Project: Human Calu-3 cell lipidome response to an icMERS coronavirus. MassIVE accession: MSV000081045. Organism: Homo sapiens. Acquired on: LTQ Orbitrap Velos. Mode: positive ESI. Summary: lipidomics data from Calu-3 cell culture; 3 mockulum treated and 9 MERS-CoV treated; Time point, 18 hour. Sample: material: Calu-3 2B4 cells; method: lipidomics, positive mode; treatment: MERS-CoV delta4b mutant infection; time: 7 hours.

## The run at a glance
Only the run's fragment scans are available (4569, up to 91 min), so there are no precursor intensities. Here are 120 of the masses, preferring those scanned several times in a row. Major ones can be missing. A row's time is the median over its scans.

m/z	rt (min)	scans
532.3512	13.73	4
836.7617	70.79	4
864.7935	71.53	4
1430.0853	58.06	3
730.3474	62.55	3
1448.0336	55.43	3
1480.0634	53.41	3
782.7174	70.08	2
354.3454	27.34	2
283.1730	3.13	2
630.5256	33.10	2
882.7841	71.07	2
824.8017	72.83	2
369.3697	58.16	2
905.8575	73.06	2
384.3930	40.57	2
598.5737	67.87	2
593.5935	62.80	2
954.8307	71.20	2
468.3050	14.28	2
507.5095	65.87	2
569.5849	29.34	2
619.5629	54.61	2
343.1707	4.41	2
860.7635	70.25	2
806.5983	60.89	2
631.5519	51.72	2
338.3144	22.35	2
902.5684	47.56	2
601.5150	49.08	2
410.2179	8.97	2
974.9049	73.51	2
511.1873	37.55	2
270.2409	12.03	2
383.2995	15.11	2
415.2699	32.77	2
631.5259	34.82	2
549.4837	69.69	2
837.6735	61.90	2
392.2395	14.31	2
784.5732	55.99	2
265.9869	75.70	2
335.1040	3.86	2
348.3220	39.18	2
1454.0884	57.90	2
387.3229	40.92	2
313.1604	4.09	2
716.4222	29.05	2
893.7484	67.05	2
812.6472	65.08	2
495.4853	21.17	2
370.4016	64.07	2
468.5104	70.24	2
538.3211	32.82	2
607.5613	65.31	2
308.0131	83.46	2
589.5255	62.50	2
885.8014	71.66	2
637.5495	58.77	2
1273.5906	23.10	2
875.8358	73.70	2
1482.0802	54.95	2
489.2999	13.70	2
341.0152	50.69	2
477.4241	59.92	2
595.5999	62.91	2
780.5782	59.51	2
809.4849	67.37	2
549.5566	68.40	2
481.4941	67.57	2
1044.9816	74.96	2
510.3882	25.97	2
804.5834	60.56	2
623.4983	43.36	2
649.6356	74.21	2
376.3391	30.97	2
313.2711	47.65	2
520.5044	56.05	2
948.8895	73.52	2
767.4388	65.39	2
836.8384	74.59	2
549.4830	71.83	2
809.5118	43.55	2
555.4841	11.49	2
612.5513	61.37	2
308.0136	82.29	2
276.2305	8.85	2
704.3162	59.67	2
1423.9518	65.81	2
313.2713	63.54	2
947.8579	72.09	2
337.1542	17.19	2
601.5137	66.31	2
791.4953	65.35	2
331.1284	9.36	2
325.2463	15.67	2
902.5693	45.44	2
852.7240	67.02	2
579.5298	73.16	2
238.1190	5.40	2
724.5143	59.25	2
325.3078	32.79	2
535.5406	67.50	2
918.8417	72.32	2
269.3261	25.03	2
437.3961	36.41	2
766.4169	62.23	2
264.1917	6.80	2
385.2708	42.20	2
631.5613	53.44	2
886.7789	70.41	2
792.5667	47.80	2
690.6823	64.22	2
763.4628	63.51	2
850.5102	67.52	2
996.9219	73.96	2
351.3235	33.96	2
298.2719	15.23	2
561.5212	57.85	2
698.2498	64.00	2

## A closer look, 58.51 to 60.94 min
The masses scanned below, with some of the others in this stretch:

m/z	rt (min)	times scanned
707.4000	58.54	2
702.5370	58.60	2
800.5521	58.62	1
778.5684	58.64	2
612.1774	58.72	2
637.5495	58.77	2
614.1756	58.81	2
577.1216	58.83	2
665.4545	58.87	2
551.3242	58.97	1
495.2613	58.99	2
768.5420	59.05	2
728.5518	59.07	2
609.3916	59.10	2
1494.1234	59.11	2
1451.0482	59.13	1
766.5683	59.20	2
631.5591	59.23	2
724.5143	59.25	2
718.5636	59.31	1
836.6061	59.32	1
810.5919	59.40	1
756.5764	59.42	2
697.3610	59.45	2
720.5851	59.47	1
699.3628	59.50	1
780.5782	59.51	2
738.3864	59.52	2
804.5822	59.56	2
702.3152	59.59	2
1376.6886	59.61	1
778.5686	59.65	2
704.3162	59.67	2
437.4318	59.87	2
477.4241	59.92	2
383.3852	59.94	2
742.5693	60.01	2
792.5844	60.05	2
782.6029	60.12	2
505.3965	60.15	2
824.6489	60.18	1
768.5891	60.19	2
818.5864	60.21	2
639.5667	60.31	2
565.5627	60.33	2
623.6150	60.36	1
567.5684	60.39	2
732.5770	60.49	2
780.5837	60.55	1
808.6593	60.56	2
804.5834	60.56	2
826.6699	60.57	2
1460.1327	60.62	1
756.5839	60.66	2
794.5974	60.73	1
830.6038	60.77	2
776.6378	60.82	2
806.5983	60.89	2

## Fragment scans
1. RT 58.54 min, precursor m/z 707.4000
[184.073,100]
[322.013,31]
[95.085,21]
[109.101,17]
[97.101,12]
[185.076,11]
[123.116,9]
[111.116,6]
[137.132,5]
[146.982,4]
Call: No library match. Candidate ion formulas, none certain: C44H55N2O6+, score 0.15. Low-mass fragments fit 137.132 C10H17+, 123.116 C9H15+, 111.116 C8H15+, 109.101 C8H13+, 97.101 C7H13+, 95.085 C7H11+.

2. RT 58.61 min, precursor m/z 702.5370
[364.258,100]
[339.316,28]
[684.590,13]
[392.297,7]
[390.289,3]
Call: Tentative composition C39H77NO7P+. Confidence 0.85. Likely class: Glycerophospholipids.
Assigned peaks: 364.258 C22H36O4+•

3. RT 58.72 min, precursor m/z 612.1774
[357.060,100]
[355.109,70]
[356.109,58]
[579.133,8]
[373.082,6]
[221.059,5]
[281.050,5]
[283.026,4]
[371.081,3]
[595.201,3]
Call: Likely siloxane background ion. This scan alone may not settle the call. Confidence 0.93.

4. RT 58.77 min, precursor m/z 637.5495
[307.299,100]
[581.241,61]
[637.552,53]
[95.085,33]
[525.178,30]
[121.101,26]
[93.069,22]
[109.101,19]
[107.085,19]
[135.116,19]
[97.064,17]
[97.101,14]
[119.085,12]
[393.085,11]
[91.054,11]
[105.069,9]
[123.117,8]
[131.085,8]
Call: Tentative composition C43H73O3+.
Assigned peaks: 91.054 C7H7+ | 93.069 C7H9+ | 95.085 C7H11+ | 97.064 C6H9O+ | 97.101 C7H13+ | 105.069 C8H9+ | 107.085 C8H11+ | 109.101 C8H13+ | 119.085 C9H11+ | 121.101 C9H13+ | 123.117 C9H15+ | 131.085 C10H11+ | 135.116 C10H15+ | 307.299 C21H39O+ | 637.552 C43H73O3+ precursor

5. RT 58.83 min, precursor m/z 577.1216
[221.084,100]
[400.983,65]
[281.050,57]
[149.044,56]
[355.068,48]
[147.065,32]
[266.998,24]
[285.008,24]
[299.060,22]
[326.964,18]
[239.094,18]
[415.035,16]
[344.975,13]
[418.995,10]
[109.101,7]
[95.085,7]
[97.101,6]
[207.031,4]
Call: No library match. No confident formula. Low-mass fragments fit 109.101 C8H13+, 97.101 C7H13+, 95.085 C7H11+.

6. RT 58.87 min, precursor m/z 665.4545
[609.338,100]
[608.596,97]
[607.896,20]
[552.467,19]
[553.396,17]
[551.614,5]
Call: Tentative composition C42H64O4P+. What was isolated is the M+2 isotope of that ion.

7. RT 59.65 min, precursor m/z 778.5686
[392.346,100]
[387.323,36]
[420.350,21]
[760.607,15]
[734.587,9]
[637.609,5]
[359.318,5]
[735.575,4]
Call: The ion is C45H81NO7P+. This scan alone may not settle the call.

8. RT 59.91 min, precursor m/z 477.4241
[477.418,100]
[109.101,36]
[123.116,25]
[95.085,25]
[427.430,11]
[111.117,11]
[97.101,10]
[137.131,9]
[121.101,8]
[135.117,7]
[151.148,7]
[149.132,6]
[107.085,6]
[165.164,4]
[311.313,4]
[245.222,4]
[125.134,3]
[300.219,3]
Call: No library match. No confident formula. Low-mass fragments fit 165.164 C12H21+, 149.132 C11H17+, 135.117 C10H15+, 123.116 C9H15+, 121.101 C9H13+, 111.117 C8H15+, 109.101 C8H13+, 107.085 C8H11+, 97.101 C7H13+, 95.085 C7H11+.

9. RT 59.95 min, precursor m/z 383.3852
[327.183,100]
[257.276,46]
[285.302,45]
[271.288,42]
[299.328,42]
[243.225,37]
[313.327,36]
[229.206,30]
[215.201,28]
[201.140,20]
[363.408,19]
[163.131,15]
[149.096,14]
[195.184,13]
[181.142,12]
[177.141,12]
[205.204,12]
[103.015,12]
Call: Tentative composition C25H51O2+. This scan alone may not settle the call. Some main peaks are unassigned, so the spectrum may be mixed.

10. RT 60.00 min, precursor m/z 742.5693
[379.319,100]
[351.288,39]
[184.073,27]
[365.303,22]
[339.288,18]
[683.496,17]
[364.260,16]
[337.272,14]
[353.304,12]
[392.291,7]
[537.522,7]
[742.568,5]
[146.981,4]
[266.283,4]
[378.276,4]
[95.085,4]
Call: Tentative composition C42H81NO7P+. Confidence 0.86.
Assigned peaks: 184.073 C5H15NO4P+ | 266.283 C18H36N+ | 337.272 C21H37O3+ | 339.288 C21H39O3+ | 351.288 C22H39O3+ | 353.304 C22H41O3+ | 364.260 C18H39NO4P+ | 365.303 C23H41O3+ | 379.319 C24H43O3+ | 392.291 C20H43NO4P+ | 537.522 C35H69O3+ | 683.496 C39H72O7P+ (loss of C3H9N) | 742.568 C42H81NO7P+ precursor

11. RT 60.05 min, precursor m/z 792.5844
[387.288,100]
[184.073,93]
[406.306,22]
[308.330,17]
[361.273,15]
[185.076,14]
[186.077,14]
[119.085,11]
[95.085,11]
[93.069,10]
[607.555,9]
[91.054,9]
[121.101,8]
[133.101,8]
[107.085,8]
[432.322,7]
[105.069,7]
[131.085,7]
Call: Tentative composition C46H83NO7P+. Confidence 0.80.
Assigned peaks: 91.054 C7H7+ | 93.069 C7H9+ | 95.085 C7H11+ | 105.069 C8H9+ | 107.085 C8H11+ | 119.085 C9H11+ | 121.101 C9H13+ | 131.085 C10H11+ | 133.101 C10H13+ | 184.073 C5H15NO4P+ | 308.330 C21H42N+ | 361.273 C23H37O3+ | 387.288 C25H39O3+ | 406.306 C21H45NO4P+ | 432.322 C23H47NO4P+

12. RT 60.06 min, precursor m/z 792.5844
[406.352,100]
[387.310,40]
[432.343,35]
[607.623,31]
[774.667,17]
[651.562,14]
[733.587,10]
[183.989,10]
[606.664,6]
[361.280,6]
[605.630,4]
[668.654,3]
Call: Tentative composition C46H83NO7P+.

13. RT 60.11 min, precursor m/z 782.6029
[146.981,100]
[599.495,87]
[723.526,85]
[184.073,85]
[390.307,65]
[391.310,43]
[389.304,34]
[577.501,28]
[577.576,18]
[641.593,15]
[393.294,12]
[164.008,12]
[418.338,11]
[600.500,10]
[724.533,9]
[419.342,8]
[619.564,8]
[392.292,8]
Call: Tentative composition C45H85NO7P+. This scan alone may not settle the call.

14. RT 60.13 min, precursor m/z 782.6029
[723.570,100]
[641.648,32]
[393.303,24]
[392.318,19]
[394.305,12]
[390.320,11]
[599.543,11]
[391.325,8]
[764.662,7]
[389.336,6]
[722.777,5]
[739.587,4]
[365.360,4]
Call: Tentative composition C45H85NO7P+. This scan alone may not settle the call.

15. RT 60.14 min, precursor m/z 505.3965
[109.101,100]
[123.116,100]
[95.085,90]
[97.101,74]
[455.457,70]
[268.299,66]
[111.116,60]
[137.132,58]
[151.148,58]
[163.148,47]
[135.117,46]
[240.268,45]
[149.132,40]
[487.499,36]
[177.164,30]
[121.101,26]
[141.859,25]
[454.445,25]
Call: Tentative composition C30H53N2O4+. Confidence 0.57.
Assigned peaks: 95.085 C7H11+ | 97.101 C7H13+ | 109.101 C8H13+ | 111.116 C8H15+ | 121.101 C9H13+ | 123.116 C9H15+ | 135.117 C10H15+ | 137.132 C10H17+ | 149.132 C11H17+ | 151.148 C11H19+ | 163.148 C12H19+ | 240.268 C16H34N+ | 268.299 C18H38N+

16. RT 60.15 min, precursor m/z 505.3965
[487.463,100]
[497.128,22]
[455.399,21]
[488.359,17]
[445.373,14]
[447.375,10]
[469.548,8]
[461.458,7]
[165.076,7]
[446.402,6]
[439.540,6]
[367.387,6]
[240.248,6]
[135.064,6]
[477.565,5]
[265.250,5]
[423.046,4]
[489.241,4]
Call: Tentative composition C30H53N2O4+. This scan alone may not settle the call.

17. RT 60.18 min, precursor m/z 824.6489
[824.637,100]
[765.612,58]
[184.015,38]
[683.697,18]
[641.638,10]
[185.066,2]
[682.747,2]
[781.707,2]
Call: Likely the lipid PC O-40:4 (C48H90NO7P, [M+H]+). This scan alone may not settle the call. Confidence 0.85.
Assigned peaks: 184.015 C7H7NO3P+ | 765.612 C46H86O6P+ (loss of C2H5NO)

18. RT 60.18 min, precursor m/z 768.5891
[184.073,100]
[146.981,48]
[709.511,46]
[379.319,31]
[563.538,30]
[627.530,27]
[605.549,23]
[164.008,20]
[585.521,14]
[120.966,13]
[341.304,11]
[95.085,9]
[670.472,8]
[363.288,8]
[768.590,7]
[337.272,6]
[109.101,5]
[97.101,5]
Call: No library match. No confident formula. Low-mass fragments fit 109.101 C8H13+, 97.101 C7H13+, 95.085 C7H11+.

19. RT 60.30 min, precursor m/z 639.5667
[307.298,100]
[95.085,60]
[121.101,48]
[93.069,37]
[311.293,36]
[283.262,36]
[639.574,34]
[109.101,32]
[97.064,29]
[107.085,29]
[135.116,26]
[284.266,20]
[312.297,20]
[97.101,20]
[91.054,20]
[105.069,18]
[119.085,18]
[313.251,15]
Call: Tentative composition C43H75O3+.
Assigned peaks: 91.054 C7H7+ | 93.069 C7H9+ | 95.085 C7H11+ | 97.064 C6H9O+ | 97.101 C7H13+ | 105.069 C8H9+ | 107.085 C8H11+ | 109.101 C8H13+ | 119.085 C9H11+ | 121.101 C9H13+ | 135.116 C10H15+ | 283.262 C18H35O2+ | 307.298 C21H39O+ | 311.293 C20H39O2+ | 313.251 C22H33O+ | 639.574 C43H75O3+ precursor

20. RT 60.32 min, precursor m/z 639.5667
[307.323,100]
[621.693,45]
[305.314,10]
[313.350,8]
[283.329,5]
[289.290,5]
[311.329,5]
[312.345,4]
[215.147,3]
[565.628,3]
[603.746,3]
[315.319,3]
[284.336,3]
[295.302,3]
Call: Tentative composition C43H75O3+. This scan alone may not settle the call. Some main peaks are unassigned, so the spectrum may be mixed.

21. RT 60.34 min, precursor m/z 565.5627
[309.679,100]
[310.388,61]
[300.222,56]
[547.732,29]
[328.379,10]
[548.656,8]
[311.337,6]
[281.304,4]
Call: The ion is C36H73N2O2+. This scan alone may not settle the call. Some main peaks are unassigned, so the spectrum may be mixed.

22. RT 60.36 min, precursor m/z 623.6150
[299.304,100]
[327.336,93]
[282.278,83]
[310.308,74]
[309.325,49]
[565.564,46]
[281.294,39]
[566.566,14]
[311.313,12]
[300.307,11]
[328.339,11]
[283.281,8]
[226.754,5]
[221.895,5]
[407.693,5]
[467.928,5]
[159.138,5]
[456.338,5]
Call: Tentative composition C38H79N4O2+. This scan alone may not settle the call. Confidence 0.70.
Assigned peaks: 159.138 C9H19O2+ | 281.294 C18H37N2+ | 282.278 C18H36NO+ | 299.304 C18H39N2O+ | 309.325 C20H41N2+ | 327.336 C20H43N2O+ | 565.564 C36H73N2O2+ (loss of C2H6N2)
Candidates for C38H78N4O2 [M+H]+, with the chance of each: 0.27 CCCCCCCCCCCCCCCC(=O)NCCNCCNCCNC(=O)CCCCCCCCCCCCCCC | 0.73 not listed

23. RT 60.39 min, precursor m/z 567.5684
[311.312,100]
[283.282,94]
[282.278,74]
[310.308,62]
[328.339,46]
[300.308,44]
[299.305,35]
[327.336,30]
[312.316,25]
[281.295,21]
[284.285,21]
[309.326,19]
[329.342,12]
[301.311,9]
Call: The ion is C36H73N2O2+. What was isolated is the M+2 isotope of that ion.

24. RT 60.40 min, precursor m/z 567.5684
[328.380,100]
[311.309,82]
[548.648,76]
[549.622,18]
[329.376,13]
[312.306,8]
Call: Tentative composition C36H73N2O2+. What was isolated is the M+2 isotope of that ion.

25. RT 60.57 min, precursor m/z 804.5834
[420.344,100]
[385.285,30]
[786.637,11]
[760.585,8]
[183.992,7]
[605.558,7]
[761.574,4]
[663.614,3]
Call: The ion is C47H83NO7P+. Confidence 0.98. Likely class: Glycerophospholipids. This scan alone may not settle the call.
Assigned peaks: 385.285 C22H42O3P+ | 420.344 C26H46NO3+

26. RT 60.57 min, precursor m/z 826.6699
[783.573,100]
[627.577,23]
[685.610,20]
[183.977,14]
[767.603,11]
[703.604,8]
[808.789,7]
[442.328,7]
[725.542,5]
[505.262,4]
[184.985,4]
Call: Tentative composition C48H92NO9+. This scan alone may not settle the call. Some main peaks are unassigned, so the spectrum may be mixed.

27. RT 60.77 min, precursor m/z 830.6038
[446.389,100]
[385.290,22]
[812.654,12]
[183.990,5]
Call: The ion is C49H85NO7P+. Confidence 0.94. Likely class: Glycerophospholipids. This scan alone may not settle the call.

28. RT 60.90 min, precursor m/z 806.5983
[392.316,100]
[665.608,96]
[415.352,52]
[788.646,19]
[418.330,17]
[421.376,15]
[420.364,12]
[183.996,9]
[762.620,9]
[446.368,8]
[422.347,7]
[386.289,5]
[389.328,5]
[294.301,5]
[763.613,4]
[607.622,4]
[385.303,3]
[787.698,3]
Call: Tentative composition C47H85NO7P+. Confidence 0.64.
Assigned peaks: 392.316 C24H42NO3+ | 418.330 C26H44NO3+

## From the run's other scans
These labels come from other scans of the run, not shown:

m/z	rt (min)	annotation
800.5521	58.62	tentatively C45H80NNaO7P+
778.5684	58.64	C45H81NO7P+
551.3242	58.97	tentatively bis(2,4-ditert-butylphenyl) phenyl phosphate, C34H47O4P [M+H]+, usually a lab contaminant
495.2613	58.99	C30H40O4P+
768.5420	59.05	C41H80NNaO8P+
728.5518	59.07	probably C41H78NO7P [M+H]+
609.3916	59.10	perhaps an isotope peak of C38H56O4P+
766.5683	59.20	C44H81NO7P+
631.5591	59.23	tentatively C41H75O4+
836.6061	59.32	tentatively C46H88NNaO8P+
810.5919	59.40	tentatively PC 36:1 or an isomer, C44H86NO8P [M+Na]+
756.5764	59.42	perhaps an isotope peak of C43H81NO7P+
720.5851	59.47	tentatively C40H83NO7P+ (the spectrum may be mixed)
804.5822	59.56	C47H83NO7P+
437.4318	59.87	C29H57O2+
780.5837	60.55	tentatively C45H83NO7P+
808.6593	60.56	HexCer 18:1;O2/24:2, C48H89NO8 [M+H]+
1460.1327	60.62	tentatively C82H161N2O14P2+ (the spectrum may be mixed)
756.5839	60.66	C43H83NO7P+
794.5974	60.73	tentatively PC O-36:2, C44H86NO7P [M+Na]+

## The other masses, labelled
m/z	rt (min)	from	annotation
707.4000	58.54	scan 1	unassigned
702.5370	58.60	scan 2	tentatively C39H77NO7P+
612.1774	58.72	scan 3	probably a siloxane background ion
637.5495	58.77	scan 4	tentatively C43H73O3+
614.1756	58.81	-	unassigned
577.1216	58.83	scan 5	unassigned
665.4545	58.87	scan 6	perhaps an isotope peak of C42H64O4P+
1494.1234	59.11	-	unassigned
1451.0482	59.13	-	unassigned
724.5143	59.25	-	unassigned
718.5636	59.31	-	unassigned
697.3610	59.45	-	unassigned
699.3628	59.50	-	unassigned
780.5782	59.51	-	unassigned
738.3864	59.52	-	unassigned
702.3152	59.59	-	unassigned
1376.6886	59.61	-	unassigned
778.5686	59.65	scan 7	probably C45H81NO7P+
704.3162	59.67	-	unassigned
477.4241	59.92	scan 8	unassigned
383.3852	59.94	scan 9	tentatively C25H51O2+ (the spectrum may be mixed)
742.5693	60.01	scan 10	tentatively C42H81NO7P+
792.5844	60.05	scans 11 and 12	tentatively C46H83NO7P+
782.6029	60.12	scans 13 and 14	tentatively C45H85NO7P+
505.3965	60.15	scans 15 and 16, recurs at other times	tentatively C30H53N2O4+ (perhaps background, or a peak's tail)
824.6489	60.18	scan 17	likely PC O-40:4, C48H90NO7P [M+H]+
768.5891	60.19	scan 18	unassigned
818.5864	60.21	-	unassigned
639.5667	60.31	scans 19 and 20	tentatively C43H75O3+
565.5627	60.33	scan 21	probably C36H73N2O2+ (the spectrum may be mixed)
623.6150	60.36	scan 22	tentatively C38H79N4O2+
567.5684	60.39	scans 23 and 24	perhaps an isotope peak of C36H73N2O2+
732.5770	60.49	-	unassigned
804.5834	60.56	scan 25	probably C47H83NO7P+
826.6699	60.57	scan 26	tentatively C48H92NO9+ (the spectrum may be mixed)
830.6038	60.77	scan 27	probably C49H85NO7P+
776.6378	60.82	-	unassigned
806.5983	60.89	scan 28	tentatively C47H85NO7P+